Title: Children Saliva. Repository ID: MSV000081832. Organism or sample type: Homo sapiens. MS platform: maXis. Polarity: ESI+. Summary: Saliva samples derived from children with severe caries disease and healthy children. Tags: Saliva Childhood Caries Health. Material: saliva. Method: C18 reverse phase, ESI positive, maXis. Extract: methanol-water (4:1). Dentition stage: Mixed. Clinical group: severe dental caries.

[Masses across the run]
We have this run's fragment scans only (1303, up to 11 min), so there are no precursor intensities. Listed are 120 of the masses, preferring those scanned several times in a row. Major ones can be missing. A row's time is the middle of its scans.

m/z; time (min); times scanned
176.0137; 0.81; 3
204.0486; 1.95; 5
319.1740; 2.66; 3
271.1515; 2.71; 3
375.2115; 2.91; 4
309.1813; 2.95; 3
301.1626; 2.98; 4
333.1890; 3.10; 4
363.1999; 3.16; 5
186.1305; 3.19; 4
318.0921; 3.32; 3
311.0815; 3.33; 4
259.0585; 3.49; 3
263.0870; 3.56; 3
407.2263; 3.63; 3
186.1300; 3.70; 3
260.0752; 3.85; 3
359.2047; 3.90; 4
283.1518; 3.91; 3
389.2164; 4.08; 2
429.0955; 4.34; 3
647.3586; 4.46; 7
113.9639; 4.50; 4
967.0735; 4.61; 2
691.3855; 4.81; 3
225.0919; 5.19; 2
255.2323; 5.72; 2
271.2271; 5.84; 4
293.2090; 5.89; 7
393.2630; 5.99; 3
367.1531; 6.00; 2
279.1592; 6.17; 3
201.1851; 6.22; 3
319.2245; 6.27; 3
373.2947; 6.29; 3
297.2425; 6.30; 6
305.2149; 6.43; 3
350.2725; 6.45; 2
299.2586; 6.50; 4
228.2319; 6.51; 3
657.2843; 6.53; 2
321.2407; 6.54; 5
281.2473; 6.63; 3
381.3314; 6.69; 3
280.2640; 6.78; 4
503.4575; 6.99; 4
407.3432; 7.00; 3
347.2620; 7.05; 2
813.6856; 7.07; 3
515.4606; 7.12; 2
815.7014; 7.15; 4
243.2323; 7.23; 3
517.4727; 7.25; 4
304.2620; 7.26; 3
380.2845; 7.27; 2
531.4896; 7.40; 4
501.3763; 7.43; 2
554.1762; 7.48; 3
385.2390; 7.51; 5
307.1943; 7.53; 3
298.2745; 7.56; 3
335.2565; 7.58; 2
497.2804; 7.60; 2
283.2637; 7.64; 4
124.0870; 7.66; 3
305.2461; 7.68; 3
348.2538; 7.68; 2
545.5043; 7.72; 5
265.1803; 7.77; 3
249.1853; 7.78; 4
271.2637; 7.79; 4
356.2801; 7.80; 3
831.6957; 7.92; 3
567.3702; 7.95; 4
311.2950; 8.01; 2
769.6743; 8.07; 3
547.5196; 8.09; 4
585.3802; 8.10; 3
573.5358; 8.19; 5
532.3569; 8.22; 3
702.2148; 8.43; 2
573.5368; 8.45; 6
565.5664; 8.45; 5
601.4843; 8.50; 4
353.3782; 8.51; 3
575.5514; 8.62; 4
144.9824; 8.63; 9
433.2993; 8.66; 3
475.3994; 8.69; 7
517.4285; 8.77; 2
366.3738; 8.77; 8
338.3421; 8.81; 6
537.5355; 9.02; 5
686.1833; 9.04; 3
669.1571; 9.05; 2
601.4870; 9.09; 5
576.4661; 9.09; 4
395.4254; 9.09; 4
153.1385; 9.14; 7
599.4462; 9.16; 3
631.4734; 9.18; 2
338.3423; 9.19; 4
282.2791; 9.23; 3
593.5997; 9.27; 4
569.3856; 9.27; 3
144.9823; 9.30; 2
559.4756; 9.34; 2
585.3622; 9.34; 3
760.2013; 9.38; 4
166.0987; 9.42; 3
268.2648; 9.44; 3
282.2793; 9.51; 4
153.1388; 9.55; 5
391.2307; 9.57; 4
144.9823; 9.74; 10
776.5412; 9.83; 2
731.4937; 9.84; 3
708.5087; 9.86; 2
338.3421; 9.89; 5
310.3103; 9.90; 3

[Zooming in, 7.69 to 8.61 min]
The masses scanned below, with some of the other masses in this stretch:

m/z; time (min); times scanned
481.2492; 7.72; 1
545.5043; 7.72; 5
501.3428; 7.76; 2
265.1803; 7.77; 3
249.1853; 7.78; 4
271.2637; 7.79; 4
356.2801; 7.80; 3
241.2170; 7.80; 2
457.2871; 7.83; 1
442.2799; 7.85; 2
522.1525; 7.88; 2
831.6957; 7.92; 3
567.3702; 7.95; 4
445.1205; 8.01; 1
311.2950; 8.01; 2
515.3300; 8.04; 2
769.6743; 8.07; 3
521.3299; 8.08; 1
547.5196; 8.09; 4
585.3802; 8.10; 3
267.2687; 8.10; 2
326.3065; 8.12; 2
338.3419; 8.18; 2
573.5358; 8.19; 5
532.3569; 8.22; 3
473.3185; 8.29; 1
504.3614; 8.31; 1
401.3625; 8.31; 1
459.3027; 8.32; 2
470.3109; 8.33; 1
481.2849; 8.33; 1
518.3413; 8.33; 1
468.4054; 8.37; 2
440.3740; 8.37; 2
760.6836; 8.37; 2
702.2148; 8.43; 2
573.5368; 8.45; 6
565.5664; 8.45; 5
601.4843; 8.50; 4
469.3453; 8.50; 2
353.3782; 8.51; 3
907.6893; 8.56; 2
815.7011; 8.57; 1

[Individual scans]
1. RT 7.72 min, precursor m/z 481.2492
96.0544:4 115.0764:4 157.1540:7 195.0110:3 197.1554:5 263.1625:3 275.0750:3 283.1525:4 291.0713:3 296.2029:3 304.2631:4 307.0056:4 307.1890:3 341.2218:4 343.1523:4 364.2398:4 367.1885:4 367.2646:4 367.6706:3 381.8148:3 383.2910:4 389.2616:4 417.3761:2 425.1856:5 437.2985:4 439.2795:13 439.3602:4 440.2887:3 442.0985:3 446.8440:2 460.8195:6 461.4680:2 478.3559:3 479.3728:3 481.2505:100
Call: Precursor loses C4H8 to 425.1856. Fragments with one fitting formula: 115.0764 C6H11O2+.

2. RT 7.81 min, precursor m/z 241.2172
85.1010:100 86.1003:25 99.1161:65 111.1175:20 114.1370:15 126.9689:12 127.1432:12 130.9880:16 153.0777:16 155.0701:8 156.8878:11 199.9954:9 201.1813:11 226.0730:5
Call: Best ion formula, uncertain: C15H29O2+. This scan alone may not settle the call.

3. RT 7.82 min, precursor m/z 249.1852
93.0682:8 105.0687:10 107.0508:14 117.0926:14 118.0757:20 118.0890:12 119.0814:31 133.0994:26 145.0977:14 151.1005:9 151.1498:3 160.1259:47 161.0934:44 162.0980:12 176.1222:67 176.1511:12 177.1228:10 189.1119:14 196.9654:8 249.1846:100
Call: Ion formula C16H25O2+; adduct and structure open. This scan alone may not settle the call. Much of the strong signal is not assigned to this ion.

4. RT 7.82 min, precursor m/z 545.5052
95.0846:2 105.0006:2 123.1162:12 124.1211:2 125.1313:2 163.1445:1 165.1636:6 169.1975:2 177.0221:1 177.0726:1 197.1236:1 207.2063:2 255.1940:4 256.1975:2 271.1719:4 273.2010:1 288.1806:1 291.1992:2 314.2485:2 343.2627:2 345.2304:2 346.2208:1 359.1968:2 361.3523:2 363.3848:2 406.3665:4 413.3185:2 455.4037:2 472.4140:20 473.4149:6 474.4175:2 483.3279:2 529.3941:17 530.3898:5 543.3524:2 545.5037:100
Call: Fragments with one fitting formula: 165.1636 C12H21+, 125.1313 C9H17+, 123.1162 C9H15+.

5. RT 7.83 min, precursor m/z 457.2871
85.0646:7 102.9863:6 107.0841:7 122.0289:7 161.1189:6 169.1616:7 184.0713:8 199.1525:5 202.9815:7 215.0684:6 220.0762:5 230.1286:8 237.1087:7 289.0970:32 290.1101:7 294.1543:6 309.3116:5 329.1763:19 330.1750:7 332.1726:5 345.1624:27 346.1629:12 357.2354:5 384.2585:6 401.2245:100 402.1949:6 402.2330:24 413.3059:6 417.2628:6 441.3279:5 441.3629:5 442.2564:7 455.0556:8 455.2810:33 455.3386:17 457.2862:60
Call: Precursor loses C4H8 to 401.2245. Best ion formula, uncertain: C28H42O3P+. Another ion of the same compound would help confirm this.

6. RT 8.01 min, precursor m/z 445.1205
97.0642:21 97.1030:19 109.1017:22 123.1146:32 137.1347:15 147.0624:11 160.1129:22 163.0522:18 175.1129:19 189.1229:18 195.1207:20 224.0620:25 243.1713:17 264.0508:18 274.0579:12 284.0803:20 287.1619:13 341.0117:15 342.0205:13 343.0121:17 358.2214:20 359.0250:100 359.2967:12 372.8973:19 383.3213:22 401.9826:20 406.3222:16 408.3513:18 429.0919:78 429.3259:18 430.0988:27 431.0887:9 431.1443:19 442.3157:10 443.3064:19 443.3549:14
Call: Fragments with one fitting formula: 160.1129 C11H14N+, 109.1017 C8H13+.

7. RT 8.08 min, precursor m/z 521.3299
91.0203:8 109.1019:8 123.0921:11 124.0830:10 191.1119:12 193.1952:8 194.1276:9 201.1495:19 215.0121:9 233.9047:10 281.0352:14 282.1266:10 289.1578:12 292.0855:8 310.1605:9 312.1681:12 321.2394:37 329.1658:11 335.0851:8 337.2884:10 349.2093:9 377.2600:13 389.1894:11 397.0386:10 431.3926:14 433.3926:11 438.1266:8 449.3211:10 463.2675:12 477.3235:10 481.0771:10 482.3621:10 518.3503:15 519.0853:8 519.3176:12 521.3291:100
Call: Fragments with one fitting formula: 123.0921 C7H11N2+, 109.1019 C8H13+.

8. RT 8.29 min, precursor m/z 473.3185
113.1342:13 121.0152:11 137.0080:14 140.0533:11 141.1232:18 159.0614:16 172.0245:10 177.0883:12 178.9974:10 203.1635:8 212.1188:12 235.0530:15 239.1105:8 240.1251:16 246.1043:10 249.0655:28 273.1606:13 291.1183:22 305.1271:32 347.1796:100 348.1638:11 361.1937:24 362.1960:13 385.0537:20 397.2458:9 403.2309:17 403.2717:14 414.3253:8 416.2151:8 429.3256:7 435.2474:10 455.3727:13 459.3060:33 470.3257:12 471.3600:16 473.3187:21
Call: Ion formula C29H46O3P+; adduct and structure open. This scan alone may not settle the call.

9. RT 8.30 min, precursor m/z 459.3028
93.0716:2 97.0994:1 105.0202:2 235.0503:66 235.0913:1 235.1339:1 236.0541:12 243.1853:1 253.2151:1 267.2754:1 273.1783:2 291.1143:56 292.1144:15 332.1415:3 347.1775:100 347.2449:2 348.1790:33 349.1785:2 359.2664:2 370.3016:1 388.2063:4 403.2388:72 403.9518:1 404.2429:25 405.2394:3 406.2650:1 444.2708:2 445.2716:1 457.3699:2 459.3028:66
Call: Precursor loses C4H8 to 403.2388. C28H44O3P+; most likely C28H43O3P as [M+H]+. No structure assigned.
Chance of each structure for C28H43O3P [M+H]+:
  bis(2,4-ditert-butylphenyl) hydrogen phosphite, CC(C)(C)c1ccc(OP(O)Oc2ccc(C(C)(C)C)cc2C(C)(C)C)c(C(C)(C)C)c1, p=49%
  bis(3,5-ditert-butylphenyl) hydrogen phosphite, CC(C)(C)c1cc(OP(O)Oc2cc(C(C)(C)C)cc(C(C)(C)C)c2)cc(C(C)(C)C)c1, p=3%
  bis(3,4-ditert-butylphenyl) hydrogen phosphite, CC(C)(C)c1ccc(OP(O)Oc2ccc(C(C)(C)C)c(C(C)(C)C)c2)cc1C(C)(C)C, p=3%
  other, p=45%

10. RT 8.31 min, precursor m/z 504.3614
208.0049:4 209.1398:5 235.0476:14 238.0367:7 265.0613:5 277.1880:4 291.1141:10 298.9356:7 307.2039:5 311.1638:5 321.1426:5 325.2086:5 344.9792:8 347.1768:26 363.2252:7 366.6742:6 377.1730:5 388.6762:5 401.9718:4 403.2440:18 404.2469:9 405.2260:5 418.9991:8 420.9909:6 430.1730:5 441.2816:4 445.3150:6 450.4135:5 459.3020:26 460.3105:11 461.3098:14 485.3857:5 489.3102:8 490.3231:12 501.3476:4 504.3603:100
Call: Precursor loses C2H7N to 459.3020. Best ion formula, uncertain: C32H46N3O2+. This scan alone may not settle the call.

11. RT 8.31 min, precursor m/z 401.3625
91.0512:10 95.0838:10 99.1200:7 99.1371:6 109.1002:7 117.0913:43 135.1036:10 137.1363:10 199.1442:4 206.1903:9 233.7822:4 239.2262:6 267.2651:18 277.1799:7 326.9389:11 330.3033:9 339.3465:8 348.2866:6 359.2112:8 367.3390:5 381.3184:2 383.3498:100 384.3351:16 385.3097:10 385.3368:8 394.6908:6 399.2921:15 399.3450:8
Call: Precursor loses H2O to 383.3498. Tentatively the lipid MG 21:0 (C24H48O4, [M+H]+).

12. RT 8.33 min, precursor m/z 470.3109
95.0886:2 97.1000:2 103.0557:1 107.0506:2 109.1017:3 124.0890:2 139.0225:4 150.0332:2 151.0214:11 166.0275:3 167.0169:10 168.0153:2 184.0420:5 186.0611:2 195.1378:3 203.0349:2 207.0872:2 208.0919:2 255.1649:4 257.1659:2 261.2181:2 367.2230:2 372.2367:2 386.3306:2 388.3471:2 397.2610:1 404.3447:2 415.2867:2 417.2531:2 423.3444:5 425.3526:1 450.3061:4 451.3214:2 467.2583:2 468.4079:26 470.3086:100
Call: Precursor loses HF to 450.3061. Fragments with one fitting formula: 109.1017 C8H13+, 97.1000 C7H13+.

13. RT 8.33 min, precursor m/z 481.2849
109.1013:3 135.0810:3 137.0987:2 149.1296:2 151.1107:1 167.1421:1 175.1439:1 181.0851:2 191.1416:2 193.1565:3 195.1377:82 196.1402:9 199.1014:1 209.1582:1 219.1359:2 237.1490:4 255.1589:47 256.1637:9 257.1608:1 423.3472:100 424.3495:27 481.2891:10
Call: Elutes with scan 9, and the two masses fit one molecule, C28H43O3P, as [M+H]+ there and [M+Na]+ here. Going by this scan only: Best ion formula, uncertain: C30H38N2NaO2+. Another ion of the same compound would help confirm this.

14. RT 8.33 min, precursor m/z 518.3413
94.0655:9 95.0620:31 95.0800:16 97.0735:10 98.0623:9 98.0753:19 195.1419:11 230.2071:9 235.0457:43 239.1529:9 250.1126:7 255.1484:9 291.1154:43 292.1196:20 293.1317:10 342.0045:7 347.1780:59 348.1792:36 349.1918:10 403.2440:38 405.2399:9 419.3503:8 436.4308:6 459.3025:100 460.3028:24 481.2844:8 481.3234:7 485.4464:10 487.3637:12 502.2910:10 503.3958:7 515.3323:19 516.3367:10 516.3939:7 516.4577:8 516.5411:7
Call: Best ion formula, uncertain: C30H49NO4P+.

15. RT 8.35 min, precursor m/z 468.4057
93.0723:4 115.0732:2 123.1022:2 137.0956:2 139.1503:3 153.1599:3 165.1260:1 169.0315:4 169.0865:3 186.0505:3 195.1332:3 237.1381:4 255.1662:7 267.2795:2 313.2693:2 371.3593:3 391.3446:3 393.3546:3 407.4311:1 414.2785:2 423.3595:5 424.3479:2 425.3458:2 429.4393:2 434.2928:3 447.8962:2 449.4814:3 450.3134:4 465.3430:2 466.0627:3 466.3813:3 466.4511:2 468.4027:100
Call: Best ion formula, uncertain: C28H54NO4+. This scan alone may not settle the call.

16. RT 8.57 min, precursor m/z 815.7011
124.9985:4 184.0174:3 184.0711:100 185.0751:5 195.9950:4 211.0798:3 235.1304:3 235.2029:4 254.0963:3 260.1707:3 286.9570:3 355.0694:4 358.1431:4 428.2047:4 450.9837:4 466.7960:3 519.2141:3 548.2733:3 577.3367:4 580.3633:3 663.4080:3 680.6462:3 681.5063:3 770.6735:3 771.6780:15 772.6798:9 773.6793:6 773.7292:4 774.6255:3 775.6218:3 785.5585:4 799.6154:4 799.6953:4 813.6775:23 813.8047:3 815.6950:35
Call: Best ion formula, uncertain: C47H96N2O6P+. This scan alone may not settle the call. Much of the strong signal is not assigned to this ion.

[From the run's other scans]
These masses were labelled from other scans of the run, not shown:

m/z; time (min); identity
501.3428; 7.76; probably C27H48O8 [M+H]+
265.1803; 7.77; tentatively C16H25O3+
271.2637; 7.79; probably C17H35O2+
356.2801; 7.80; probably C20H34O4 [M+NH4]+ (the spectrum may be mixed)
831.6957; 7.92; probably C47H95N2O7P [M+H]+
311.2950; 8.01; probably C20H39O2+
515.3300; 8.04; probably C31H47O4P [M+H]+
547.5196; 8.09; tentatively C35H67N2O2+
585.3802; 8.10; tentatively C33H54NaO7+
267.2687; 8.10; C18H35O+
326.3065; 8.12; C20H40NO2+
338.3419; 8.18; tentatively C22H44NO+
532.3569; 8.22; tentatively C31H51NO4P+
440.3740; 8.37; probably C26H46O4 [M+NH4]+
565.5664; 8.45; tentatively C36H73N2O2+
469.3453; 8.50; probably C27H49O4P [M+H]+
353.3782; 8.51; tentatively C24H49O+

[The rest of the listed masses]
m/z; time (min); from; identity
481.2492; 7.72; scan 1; no label
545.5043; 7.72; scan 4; no label
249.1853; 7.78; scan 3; probably C16H25O2+ (the spectrum may be mixed)
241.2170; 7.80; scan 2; tentatively C15H29O2+
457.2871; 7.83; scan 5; tentatively C28H42O3P+
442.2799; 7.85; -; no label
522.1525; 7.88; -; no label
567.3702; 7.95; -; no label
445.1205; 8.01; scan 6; no label
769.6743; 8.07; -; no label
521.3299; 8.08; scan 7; no label
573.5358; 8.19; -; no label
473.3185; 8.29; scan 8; probably C29H46O3P+
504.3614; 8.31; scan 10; tentatively C32H46N3O2+
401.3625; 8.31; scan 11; tentatively MG 21:0, C24H48O4 [M+H]+
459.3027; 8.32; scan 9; probably C28H43O3P [M+H]+
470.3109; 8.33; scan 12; no label
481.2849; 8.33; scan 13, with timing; tentatively C30H38N2NaO2+, though it may just be [M+Na]+ of the molecule that gives 459.3027 (C28H43O3P)
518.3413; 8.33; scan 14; tentatively C30H49NO4P+
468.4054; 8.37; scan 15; tentatively C28H54NO4+
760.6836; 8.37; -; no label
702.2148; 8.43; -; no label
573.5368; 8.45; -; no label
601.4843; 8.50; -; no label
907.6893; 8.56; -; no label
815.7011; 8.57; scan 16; tentatively C47H96N2O6P+ (the spectrum may be mixed)